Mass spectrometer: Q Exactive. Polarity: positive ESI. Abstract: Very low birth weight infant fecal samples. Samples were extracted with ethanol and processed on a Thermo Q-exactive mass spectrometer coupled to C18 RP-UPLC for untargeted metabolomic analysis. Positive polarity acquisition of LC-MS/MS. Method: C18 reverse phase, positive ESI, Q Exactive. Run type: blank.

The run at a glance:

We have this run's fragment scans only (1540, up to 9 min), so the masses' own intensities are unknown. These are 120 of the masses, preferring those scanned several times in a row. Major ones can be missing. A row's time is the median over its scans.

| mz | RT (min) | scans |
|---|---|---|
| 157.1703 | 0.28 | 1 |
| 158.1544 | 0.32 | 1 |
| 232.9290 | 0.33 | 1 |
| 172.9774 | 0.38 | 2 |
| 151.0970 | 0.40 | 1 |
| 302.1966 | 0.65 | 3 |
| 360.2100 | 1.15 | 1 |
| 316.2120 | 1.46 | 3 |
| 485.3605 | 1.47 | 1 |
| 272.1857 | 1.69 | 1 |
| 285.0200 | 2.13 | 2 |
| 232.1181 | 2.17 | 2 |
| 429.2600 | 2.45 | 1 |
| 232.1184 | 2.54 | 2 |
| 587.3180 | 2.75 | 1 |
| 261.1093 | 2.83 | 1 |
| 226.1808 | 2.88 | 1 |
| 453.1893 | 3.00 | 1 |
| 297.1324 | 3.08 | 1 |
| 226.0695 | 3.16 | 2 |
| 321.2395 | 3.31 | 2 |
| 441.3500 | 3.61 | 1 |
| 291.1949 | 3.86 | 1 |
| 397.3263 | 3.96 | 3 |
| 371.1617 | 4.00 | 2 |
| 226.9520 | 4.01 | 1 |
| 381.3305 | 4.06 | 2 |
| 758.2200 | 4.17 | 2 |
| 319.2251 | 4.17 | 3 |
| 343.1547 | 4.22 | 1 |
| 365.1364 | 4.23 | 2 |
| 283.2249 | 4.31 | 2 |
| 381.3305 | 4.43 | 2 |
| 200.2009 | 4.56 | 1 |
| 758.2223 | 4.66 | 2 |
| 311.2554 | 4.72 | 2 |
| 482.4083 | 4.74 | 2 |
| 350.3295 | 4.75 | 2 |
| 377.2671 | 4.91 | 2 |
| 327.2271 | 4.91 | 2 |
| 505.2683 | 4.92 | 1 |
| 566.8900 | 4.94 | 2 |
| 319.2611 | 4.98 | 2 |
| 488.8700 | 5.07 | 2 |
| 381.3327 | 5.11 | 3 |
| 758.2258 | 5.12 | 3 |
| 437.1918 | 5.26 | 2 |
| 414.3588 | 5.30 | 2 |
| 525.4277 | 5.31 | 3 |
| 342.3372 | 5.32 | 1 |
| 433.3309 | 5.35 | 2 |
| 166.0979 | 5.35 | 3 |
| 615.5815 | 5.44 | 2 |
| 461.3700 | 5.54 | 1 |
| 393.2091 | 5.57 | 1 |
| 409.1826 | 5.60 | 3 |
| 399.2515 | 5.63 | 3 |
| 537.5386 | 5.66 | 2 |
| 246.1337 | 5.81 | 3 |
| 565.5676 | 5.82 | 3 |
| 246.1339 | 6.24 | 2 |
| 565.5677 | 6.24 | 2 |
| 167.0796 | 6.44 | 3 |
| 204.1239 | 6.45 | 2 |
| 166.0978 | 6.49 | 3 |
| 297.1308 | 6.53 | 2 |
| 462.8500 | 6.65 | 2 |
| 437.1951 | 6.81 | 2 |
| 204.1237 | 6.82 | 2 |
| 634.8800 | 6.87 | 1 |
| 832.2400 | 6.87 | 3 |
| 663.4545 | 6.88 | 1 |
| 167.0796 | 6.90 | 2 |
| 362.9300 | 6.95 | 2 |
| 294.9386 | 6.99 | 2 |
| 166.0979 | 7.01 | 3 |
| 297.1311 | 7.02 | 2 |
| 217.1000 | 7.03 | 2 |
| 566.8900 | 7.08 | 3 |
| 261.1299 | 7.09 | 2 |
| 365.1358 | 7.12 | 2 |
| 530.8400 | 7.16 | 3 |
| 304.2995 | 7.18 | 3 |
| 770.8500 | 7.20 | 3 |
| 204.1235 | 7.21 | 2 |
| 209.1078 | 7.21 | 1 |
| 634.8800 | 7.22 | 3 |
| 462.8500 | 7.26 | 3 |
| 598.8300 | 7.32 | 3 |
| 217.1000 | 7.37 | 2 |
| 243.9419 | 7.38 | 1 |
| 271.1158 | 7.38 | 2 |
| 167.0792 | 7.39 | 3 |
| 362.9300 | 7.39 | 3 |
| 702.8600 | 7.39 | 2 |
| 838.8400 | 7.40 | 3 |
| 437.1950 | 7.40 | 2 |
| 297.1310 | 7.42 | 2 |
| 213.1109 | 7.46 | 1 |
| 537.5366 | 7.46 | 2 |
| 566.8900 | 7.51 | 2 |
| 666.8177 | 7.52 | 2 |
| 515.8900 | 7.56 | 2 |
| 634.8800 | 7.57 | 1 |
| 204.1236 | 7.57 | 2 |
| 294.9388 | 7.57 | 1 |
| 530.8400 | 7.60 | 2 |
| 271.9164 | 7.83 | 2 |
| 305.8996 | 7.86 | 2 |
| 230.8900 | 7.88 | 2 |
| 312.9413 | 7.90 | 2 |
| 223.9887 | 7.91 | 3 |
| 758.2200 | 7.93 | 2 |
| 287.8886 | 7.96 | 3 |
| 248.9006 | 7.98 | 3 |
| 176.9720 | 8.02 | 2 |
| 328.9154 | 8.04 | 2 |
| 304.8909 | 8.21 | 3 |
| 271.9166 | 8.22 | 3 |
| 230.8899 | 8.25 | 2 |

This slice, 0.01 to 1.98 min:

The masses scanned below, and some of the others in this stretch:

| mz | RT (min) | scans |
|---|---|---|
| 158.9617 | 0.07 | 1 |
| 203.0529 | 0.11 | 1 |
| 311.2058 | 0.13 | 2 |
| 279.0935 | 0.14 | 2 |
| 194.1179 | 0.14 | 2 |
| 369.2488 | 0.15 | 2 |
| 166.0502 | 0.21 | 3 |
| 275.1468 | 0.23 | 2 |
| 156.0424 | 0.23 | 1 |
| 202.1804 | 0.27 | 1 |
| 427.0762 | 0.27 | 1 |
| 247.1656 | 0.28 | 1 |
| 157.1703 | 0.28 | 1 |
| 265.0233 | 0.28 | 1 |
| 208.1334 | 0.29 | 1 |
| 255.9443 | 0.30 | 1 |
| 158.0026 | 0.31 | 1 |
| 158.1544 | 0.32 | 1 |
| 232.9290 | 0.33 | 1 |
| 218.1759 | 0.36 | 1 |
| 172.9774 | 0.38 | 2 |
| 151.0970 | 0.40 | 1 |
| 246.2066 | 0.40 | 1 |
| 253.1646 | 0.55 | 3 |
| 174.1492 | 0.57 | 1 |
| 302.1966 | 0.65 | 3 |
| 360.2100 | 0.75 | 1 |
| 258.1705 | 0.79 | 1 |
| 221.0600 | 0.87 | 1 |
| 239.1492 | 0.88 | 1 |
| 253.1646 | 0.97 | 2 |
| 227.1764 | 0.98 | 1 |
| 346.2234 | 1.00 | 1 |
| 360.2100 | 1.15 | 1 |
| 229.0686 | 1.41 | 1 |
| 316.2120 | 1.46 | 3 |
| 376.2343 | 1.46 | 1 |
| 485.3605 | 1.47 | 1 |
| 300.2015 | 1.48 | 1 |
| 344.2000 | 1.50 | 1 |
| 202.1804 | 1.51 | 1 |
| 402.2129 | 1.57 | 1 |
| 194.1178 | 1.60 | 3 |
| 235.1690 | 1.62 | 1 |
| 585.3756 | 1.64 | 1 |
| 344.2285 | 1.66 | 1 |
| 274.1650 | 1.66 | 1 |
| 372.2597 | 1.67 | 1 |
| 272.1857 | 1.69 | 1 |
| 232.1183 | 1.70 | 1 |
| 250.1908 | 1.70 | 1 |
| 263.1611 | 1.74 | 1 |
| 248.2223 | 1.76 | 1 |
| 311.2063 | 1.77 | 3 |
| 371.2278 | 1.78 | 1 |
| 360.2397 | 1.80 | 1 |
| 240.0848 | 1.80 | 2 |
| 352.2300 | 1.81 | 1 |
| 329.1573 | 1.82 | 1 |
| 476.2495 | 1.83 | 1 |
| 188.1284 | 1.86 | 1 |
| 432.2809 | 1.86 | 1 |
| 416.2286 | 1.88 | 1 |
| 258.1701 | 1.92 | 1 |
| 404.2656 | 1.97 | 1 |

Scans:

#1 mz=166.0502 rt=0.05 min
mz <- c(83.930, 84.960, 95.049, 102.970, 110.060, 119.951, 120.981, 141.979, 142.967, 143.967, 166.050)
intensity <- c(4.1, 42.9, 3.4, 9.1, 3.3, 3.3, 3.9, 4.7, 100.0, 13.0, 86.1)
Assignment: Tentative composition C8H8NO3+. Some main peaks are unassigned, so the spectrum may be mixed.

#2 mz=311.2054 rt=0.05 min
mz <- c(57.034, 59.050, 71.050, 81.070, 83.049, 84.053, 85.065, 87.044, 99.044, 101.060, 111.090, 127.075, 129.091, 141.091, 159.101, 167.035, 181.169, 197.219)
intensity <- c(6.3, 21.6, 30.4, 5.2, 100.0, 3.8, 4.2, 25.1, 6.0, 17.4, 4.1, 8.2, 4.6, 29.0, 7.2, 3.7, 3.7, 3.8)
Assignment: Tentative composition C14H31O7+. Estimated probability 0.64.
Annotated peaks:
- 159.101 C8H15O3+
- 141.091 C8H13O2+
- 129.091 C7H13O2+
- 127.075 C7H11O2+
- 101.060 C5H9O2+
- 99.044 C5H7O2+
- 87.044 C4H7O2+
- 85.065 C5H9O+
- 83.049 C5H7O+
- 81.070 C6H9+
- 71.050 C4H7O+
- 59.050 C3H7O+
- 57.034 C3H5O+
Ranked candidates for C14H30O7 [M+H]+:
- CC(O)COCC(CO)(COCC(C)O)COCC(C)O, p=15%
- none of these, p=85%

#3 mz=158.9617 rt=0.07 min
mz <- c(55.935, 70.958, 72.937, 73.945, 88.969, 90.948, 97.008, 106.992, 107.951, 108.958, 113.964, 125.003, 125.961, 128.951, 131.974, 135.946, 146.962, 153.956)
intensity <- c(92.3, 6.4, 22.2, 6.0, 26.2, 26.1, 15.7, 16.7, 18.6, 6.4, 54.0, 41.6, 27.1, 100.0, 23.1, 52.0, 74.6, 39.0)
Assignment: Likely salt cluster ion. Estimated probability 0.80.

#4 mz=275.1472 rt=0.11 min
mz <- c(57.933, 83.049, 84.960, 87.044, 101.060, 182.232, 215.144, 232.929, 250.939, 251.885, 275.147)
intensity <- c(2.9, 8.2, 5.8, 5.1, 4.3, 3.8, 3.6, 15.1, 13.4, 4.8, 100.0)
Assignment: Ion formula C11H24NaO6+; adduct and structure open. Another ion of the same compound would help confirm this.

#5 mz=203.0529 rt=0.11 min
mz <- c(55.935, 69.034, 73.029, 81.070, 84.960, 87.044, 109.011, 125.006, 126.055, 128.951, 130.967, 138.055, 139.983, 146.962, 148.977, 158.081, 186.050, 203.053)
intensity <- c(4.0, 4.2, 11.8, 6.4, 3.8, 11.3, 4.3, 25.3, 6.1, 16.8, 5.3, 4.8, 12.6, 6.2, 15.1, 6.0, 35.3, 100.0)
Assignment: Tentatively Diphenylsulfoxide, [O-][S+](c1ccccc1)c1ccccc1 (C12H10OS, [M+H]+).

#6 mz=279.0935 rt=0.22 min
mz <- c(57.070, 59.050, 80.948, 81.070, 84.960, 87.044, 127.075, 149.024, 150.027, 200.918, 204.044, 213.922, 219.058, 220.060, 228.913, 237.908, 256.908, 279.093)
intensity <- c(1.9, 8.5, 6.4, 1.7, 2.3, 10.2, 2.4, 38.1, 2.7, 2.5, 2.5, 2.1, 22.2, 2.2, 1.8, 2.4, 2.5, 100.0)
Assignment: Ion formula C18H16OP+; adduct and structure open. This scan alone may not settle the call.

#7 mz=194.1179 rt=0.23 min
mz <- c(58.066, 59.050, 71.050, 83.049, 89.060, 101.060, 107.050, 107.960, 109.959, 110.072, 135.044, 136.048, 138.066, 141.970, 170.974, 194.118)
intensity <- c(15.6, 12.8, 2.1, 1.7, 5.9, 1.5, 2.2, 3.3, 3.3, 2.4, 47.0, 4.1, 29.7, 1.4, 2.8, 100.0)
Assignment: Ion C11H16NO2+, likely [M+H]+ of C11H15NO2; structure open. Estimated probability 0.88.
Annotated peaks:
- 194.118 precursor
- 135.044 C8H7O2+ loss of C3H9N
- 107.050 C7H7O+ loss of C4H9NO
- 71.050 C4H7O+
- 59.050 C3H7O+
- 58.066 C3H8N+

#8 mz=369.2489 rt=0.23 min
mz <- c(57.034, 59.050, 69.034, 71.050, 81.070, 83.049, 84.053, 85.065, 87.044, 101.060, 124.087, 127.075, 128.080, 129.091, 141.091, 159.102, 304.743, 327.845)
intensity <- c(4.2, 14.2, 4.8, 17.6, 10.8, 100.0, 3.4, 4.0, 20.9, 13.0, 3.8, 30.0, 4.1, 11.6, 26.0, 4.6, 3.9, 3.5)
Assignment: Tentative composition C17H37O8+. Estimated probability 0.58.
Annotated peaks:
- 159.102 C8H15O3+
- 141.091 C8H13O2+
- 129.091 C7H13O2+
- 127.075 C7H11O2+
- 101.060 C5H9O2+
- 87.044 C4H7O2+
- 85.065 C5H9O+
- 83.049 C5H7O+
- 81.070 C6H9+
- 71.050 C4H7O+
- 69.034 C4H5O+
- 59.050 C3H7O+
- 57.034 C3H5O+
Ranked candidates for C17H36O8 [M+H]+:
- OCCCOCC(COCCCO)(COCCCO)COCCCO, p=14%
- pentaerythritol propoxylate (5/4 PO/OH), CC(O)COCC(COCC(C)O)(COCC(C)O)COCC(C)O, p=14%
- none of these, p=72%

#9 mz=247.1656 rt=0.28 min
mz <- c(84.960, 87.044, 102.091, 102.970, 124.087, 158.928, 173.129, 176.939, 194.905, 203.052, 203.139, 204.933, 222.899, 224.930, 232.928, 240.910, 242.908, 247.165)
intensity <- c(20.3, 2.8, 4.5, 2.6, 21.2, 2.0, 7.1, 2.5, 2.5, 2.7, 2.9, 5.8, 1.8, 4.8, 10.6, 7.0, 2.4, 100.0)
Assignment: Ion formula C12H19N6+; adduct and structure open. This scan alone may not settle the call.

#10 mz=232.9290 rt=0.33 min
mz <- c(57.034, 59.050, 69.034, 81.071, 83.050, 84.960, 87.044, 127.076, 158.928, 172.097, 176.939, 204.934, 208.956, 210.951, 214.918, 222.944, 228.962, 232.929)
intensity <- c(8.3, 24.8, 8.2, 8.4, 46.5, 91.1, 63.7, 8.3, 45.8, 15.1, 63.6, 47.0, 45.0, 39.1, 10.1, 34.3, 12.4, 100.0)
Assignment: Likely inorganic or metal-containing ion. Estimated probability 0.80.

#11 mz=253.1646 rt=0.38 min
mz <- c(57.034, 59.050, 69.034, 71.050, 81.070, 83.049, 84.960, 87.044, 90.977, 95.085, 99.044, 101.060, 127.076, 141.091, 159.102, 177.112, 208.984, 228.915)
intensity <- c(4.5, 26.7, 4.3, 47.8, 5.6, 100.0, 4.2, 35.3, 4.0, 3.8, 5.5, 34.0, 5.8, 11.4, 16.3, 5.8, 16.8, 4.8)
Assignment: Ion C11H25O6+, likely [M+H]+ of C11H24O6; structure open. Estimated probability 0.91.
Annotated peaks:
- 177.112 C8H17O4+ loss of C3H8O2
- 159.102 C8H15O3+
- 141.091 C8H13O2+
- 127.076 C7H11O2+
- 101.060 C5H9O2+
- 99.044 C5H7O2+
- 87.044 C4H7O2+
- 83.049 C5H7O+
- 81.070 C6H9+
- 71.050 C4H7O+
- 69.034 C4H5O+
- 59.050 C3H7O+
- 57.034 C3H5O+
Ranked candidates for C11H24O6 [M+H]+:
- CC(O)COCC(CO)(CO)COCC(C)O (in silico), p=15%
- none of these, p=85%

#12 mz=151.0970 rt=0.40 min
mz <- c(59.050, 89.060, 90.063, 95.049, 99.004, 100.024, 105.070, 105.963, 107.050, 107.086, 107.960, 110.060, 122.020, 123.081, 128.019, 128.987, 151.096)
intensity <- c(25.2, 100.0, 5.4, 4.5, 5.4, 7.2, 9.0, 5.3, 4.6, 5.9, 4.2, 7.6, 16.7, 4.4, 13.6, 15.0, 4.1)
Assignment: Ion C6H15O4+, likely [M+H]+ of C6H14O4; structure open. Estimated probability 0.93.
Annotated peaks:
- 151.096 precursor
- 89.060 C4H9O2+ loss of C2H6O2
- 59.050 C3H7O+ loss of C3H8O3
Ranked candidates for C6H14O4 [M+H]+:
- Triethylene glycol, OCCOCCOCCO, p=47%
- none of these, p=53%

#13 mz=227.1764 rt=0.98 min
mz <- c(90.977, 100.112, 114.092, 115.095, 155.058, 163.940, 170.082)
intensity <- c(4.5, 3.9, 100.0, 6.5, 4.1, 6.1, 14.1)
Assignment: Ion formula C12H23N2O2+; adduct and structure open. Estimated probability 0.98.
Annotated peaks:
- 114.092 C6H12NO+

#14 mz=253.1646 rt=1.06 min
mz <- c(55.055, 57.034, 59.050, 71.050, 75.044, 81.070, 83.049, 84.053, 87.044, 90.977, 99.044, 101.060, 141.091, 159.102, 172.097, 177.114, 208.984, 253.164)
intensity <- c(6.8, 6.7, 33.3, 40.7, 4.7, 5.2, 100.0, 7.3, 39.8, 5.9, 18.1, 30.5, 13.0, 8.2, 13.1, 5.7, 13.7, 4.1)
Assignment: Ion C11H25O6+, likely [M+H]+ of C11H24O6; structure open. Estimated probability 0.90.
Annotated peaks:
- 253.164 precursor
- 159.102 C8H15O3+
- 141.091 C8H13O2+
- 101.060 C5H9O2+
- 99.044 C5H7O2+
- 87.044 C4H7O2+
- 83.049 C5H7O+
- 81.070 C6H9+
- 75.044 C3H7O2+
- 71.050 C4H7O+
- 59.050 C3H7O+
- 57.034 C3H5O+
- 55.055 C4H7+
Ranked candidates for C11H24O6 [M+H]+:
- CC(O)COCC(CO)(CO)COCC(C)O (in silico), p=15%
- none of these, p=85%

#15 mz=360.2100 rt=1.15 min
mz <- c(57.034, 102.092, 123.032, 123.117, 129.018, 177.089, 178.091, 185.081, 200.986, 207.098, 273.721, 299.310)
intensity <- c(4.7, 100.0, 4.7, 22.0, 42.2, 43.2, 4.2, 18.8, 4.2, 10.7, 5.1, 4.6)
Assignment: Low-mass fragments fit 123.117 C9H15+, 102.092 C5H12NO+.

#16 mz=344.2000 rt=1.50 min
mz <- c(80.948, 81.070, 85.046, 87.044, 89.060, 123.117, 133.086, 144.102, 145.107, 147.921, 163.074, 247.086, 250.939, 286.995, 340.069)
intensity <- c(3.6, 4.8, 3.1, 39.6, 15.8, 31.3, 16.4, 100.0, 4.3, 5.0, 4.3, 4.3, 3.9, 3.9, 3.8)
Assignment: Low-mass fragments fit 144.102 C7H14NO2+, 133.086 C6H13O3+, 123.117 C9H15+, 89.060 C4H9O2+, 87.044 C4H7O2+. Often a marker: 133.086 (polyethylene glycol unit), 89.060 (polyethylene glycol unit); isomers are possible.

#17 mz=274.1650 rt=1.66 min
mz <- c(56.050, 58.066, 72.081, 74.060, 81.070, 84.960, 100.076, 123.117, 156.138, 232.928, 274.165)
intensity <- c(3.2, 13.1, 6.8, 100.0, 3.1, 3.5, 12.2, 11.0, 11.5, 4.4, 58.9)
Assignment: Ion C13H24NO5+, likely [M+H]+ of C13H23NO5; structure open. Estimated probability 0.99.
Annotated peaks:
- 274.165 precursor
- 156.138 C9H18NO+
- 123.117 C9H15+
- 100.076 C5H10NO+
- 74.060 C3H8NO+
- 72.081 C4H10N+
- 58.066 C3H8N+
Ranked candidates for C13H23NO5 [M+H]+:
- CC1(C)CC(OC(=O)CCC(=O)O)CC(C)(C)N1O, p=42%
- CC(C(=O)O)C(=O)OC1CC(C)(C)N(O)C(C)(C)C1, p=17%
- CC1(C)CCC(OC(=O)CCC(=O)O)C(C)(C)N1O, p=6%
- 1-O-ethyl 2-O-(1-hydroxy-2,2,6,6-tetramethylpiperidin-4-yl), CCOC(=O)C(=O)OC1CC(C)(C)N(O)C(C)(C)C1, p=5%
- CC1(C)C(O)CCN(OC(=O)CCC(=O)O)C1(C)C, p=5%
- none of these, p=25%

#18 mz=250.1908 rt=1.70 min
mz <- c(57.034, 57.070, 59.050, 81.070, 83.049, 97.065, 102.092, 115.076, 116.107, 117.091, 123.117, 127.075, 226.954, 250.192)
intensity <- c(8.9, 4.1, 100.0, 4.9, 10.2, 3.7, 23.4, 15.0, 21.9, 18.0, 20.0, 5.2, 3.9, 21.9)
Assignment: Low-mass fragments fit 123.117 C9H15+, 116.107 C6H14NO+, 102.092 C5H12NO+, 59.050 C3H7O+, 57.034 C3H5O+. Tentative formulas, best first: C14H24N3O+, score 0.13.

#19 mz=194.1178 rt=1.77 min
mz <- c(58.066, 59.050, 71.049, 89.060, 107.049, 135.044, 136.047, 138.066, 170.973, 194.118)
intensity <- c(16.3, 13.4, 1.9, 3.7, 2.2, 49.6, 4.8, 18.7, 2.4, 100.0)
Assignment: [M]+ of C11H16NO2; a weak lead is (4-carboxyphenyl)methyl-trimethylazanium, C[N+](C)(C)Cc1ccc(C(=O)O)cc1 or something close to it. Estimated probability 0.51.
Annotated peaks:
- 194.118 precursor
- 135.044 C8H7O2+ loss of C3H9N
- 107.049 C7H7O+ loss of C4H9NO
- 59.050 C3H7O+
- 58.066 C3H8N+
Ranked candidates for C11H16NO2 [M]+:
- (4-carboxyphenyl)methyl-trimethylazanium, C[N+](C)(C)Cc1ccc(C(=O)O)cc1, p=37%
- (3-carboxyphenyl)methyl-trimethylazanium, C[N+](C)(C)Cc1cccc(C(=O)O)c1, p=6%
- none of these, p=57%

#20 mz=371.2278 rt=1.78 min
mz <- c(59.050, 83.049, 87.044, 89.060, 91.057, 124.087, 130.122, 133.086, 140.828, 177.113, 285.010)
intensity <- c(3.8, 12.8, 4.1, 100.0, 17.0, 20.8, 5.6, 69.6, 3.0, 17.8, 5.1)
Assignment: Likely Octaethylene glycol, OCCOCCOCCOCCOCCOCCOCCOCCO (C16H34O9, [M+H]+). Estimated probability 0.89.
Annotated peaks:
- 177.113 C8H17O4+ (piece *CCOCCOCCOCCO)
- 133.086 C6H13O3+ (piece *CCOCCOCCO)
- 89.060 C4H9O2+ (piece *CCOCCO)
- 87.044 C4H7O2+
- 83.049 C5H7O+
Ranked candidates for C16H34O9 [M+H]+:
- Octaethylene glycol, OCCOCCOCCOCCOCCOCCOCCOCCO, p=89%
- none of these, p=11%

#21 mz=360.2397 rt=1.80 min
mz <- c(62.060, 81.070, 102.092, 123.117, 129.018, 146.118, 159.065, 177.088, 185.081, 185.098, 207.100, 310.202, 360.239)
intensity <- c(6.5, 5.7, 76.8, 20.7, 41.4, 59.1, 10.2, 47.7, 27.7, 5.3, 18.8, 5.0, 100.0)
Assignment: Ion C18H34NO6+, likely [M+H]+ of C18H33NO6; structure open. This scan alone may not settle the call. Estimated probability 0.89.
Annotated peaks:
- 360.239 precursor
- 310.202 C17H28NO4+
- 185.081 C9H13O4+
- 159.065 C7H11O4+
- 146.118 C7H16NO2+
- 129.018 C5H5O4+
- 123.117 C9H15+
- 102.092 C5H12NO+
- 81.070 C6H9+
- 62.060 C2H8NO+

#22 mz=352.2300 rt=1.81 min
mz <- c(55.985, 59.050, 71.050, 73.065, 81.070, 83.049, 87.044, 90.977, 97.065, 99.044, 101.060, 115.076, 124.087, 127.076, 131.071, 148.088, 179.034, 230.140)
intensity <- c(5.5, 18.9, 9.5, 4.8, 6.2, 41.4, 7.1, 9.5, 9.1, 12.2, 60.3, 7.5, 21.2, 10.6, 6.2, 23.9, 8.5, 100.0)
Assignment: Low-mass fragments fit 131.071 C6H11O3+, 127.076 C7H11O2+, 115.076 C6H11O2+, 99.044 C5H7O2+, 97.065 C6H9O+, 87.044 C4H7O2+, 83.049 C5H7O+, 81.070 C6H9+, 71.050 C4H7O+, 59.050 C3H7O+.

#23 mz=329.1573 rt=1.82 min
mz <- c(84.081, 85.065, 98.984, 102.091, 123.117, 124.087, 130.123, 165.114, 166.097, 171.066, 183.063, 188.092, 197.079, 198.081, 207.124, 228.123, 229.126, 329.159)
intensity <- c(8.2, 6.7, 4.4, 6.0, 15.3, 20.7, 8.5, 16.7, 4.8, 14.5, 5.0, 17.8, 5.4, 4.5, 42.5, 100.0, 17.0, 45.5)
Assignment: Tentative composition C14H26NaO7+. Another ion of the same compound would help confirm this.

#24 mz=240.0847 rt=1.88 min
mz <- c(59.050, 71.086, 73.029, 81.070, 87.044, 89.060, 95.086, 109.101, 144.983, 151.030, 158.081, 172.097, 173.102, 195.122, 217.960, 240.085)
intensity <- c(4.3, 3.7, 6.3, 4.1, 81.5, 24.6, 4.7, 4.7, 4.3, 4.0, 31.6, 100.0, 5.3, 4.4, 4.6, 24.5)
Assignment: Ion C9H15NNaO5+, likely [M+Na]+ of C9H15NO5; structure open. Another ion of the same compound would help confirm this. Estimated probability 0.86.
Annotated peaks:
- 240.085 precursor
- 172.097 C8H14NO3+ loss of CHNaO2
- 158.081 C7H12NO3+ loss of C2H3NaO2
- 109.101 C8H13+
- 95.086 C7H11+
- 89.060 C4H9O2+
- 87.044 C4H7O2+
- 81.070 C6H9+
- 73.029 C3H5O2+
- 59.050 C3H7O+

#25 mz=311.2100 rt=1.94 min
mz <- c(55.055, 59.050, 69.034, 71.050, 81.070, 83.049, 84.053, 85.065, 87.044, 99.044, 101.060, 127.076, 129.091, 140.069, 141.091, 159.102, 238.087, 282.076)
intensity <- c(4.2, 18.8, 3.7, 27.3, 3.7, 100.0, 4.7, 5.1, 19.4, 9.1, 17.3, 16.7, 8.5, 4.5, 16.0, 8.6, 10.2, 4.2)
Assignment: Low-mass fragments fit 99.044 C5H7O2+, 87.044 C4H7O2+, 83.049 C5H7O+, 71.050 C4H7O+, 59.050 C3H7O+.

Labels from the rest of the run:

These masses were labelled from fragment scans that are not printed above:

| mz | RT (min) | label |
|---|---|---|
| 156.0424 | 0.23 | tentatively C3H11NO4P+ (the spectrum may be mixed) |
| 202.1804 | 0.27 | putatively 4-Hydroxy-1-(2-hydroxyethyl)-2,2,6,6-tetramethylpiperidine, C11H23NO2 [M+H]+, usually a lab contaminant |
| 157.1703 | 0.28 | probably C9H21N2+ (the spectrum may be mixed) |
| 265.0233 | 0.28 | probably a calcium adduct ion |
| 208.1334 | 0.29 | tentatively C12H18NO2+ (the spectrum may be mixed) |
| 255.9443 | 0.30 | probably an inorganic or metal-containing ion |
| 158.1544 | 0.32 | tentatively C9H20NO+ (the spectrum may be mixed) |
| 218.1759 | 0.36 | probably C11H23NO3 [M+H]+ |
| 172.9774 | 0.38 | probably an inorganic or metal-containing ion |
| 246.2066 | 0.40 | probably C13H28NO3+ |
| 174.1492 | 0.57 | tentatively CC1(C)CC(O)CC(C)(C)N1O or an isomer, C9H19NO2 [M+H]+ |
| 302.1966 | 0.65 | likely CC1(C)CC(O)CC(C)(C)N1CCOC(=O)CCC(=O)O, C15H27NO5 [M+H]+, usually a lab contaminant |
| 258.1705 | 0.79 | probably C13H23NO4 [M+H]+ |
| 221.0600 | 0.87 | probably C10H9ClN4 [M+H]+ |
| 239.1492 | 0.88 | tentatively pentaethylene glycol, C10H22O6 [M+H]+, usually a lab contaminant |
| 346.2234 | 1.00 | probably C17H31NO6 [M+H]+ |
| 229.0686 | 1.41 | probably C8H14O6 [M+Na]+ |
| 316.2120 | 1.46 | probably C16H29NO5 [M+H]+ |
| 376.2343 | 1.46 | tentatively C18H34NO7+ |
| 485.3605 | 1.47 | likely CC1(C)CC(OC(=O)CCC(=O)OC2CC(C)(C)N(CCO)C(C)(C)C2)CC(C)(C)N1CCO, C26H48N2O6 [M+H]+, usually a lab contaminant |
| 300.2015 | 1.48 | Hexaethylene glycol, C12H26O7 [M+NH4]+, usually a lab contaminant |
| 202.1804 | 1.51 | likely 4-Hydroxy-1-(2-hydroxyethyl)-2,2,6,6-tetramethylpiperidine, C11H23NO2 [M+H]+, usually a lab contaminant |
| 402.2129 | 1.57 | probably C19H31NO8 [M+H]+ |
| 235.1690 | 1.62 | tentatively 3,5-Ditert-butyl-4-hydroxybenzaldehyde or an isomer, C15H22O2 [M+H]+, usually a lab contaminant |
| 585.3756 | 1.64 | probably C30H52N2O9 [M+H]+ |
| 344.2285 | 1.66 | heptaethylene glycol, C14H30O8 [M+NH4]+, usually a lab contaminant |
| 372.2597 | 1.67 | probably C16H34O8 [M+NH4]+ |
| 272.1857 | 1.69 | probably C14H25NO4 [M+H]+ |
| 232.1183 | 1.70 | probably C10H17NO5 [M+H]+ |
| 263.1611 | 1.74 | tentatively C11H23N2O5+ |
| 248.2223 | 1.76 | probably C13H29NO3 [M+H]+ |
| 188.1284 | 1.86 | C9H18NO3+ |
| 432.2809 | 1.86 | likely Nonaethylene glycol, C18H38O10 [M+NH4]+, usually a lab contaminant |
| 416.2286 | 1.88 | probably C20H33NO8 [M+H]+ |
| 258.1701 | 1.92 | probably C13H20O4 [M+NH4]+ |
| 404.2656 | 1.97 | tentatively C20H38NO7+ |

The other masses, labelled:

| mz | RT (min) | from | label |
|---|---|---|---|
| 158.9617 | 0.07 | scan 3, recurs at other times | probably a salt cluster ion (perhaps background, or a peak's tail) |
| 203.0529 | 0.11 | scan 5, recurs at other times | tentatively Diphenylsulfoxide, C12H10OS [M+H]+, usually a lab contaminant (perhaps background, or a peak's tail) |
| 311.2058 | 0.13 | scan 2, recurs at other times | tentatively C14H31O7+ (perhaps background, or a peak's tail) |
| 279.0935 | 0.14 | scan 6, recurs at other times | probably C18H16OP+ (perhaps background, or a peak's tail) |
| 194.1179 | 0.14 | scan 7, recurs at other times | probably C11H15NO2 [M+H]+ (perhaps background, or a peak's tail) |
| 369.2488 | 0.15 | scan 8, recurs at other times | tentatively C17H37O8+ (perhaps background, or a peak's tail) |
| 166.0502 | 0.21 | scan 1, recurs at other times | tentatively C8H8NO3+ (the spectrum may be mixed) (perhaps background, or a peak's tail) |
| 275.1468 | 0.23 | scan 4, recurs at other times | probably C11H24NaO6+ (perhaps background, or a peak's tail) |
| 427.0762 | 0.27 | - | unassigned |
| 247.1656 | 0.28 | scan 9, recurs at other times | probably C12H19N6+ (perhaps background, or a peak's tail) |
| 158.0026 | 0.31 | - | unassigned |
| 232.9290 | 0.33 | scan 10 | probably an inorganic or metal-containing ion |
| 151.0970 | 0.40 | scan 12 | probably C6H14O4 [M+H]+ |
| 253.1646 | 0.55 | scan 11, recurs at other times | probably C11H24O6 [M+H]+ (perhaps background, or a peak's tail) |
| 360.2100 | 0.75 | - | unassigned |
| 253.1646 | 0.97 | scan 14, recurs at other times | probably C11H24O6 [M+H]+ (perhaps background, or a peak's tail) |
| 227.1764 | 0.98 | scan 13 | C12H23N2O2+ |
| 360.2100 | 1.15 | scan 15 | unassigned |
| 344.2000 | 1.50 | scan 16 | unassigned |
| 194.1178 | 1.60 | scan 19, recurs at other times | tentatively (4-carboxyphenyl)methyl-trimethylazanium or an isomer, C11H16NO2 [M]+, usually a lab contaminant (perhaps background, or a peak's tail) |
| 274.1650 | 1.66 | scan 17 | probably C13H23NO5 [M+H]+ |
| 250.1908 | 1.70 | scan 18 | unassigned |
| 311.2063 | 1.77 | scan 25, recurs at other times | unassigned (perhaps background, or a peak's tail) |
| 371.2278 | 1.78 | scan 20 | likely Octaethylene glycol, C16H34O9 [M+H]+, usually a lab contaminant |
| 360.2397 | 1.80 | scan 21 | probably C18H33NO6 [M+H]+ |
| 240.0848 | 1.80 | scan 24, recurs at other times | probably C9H15NO5 [M+Na]+ (perhaps background, or a peak's tail) |
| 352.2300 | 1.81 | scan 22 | unassigned |
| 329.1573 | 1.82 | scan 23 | tentatively C14H26NaO7+ |
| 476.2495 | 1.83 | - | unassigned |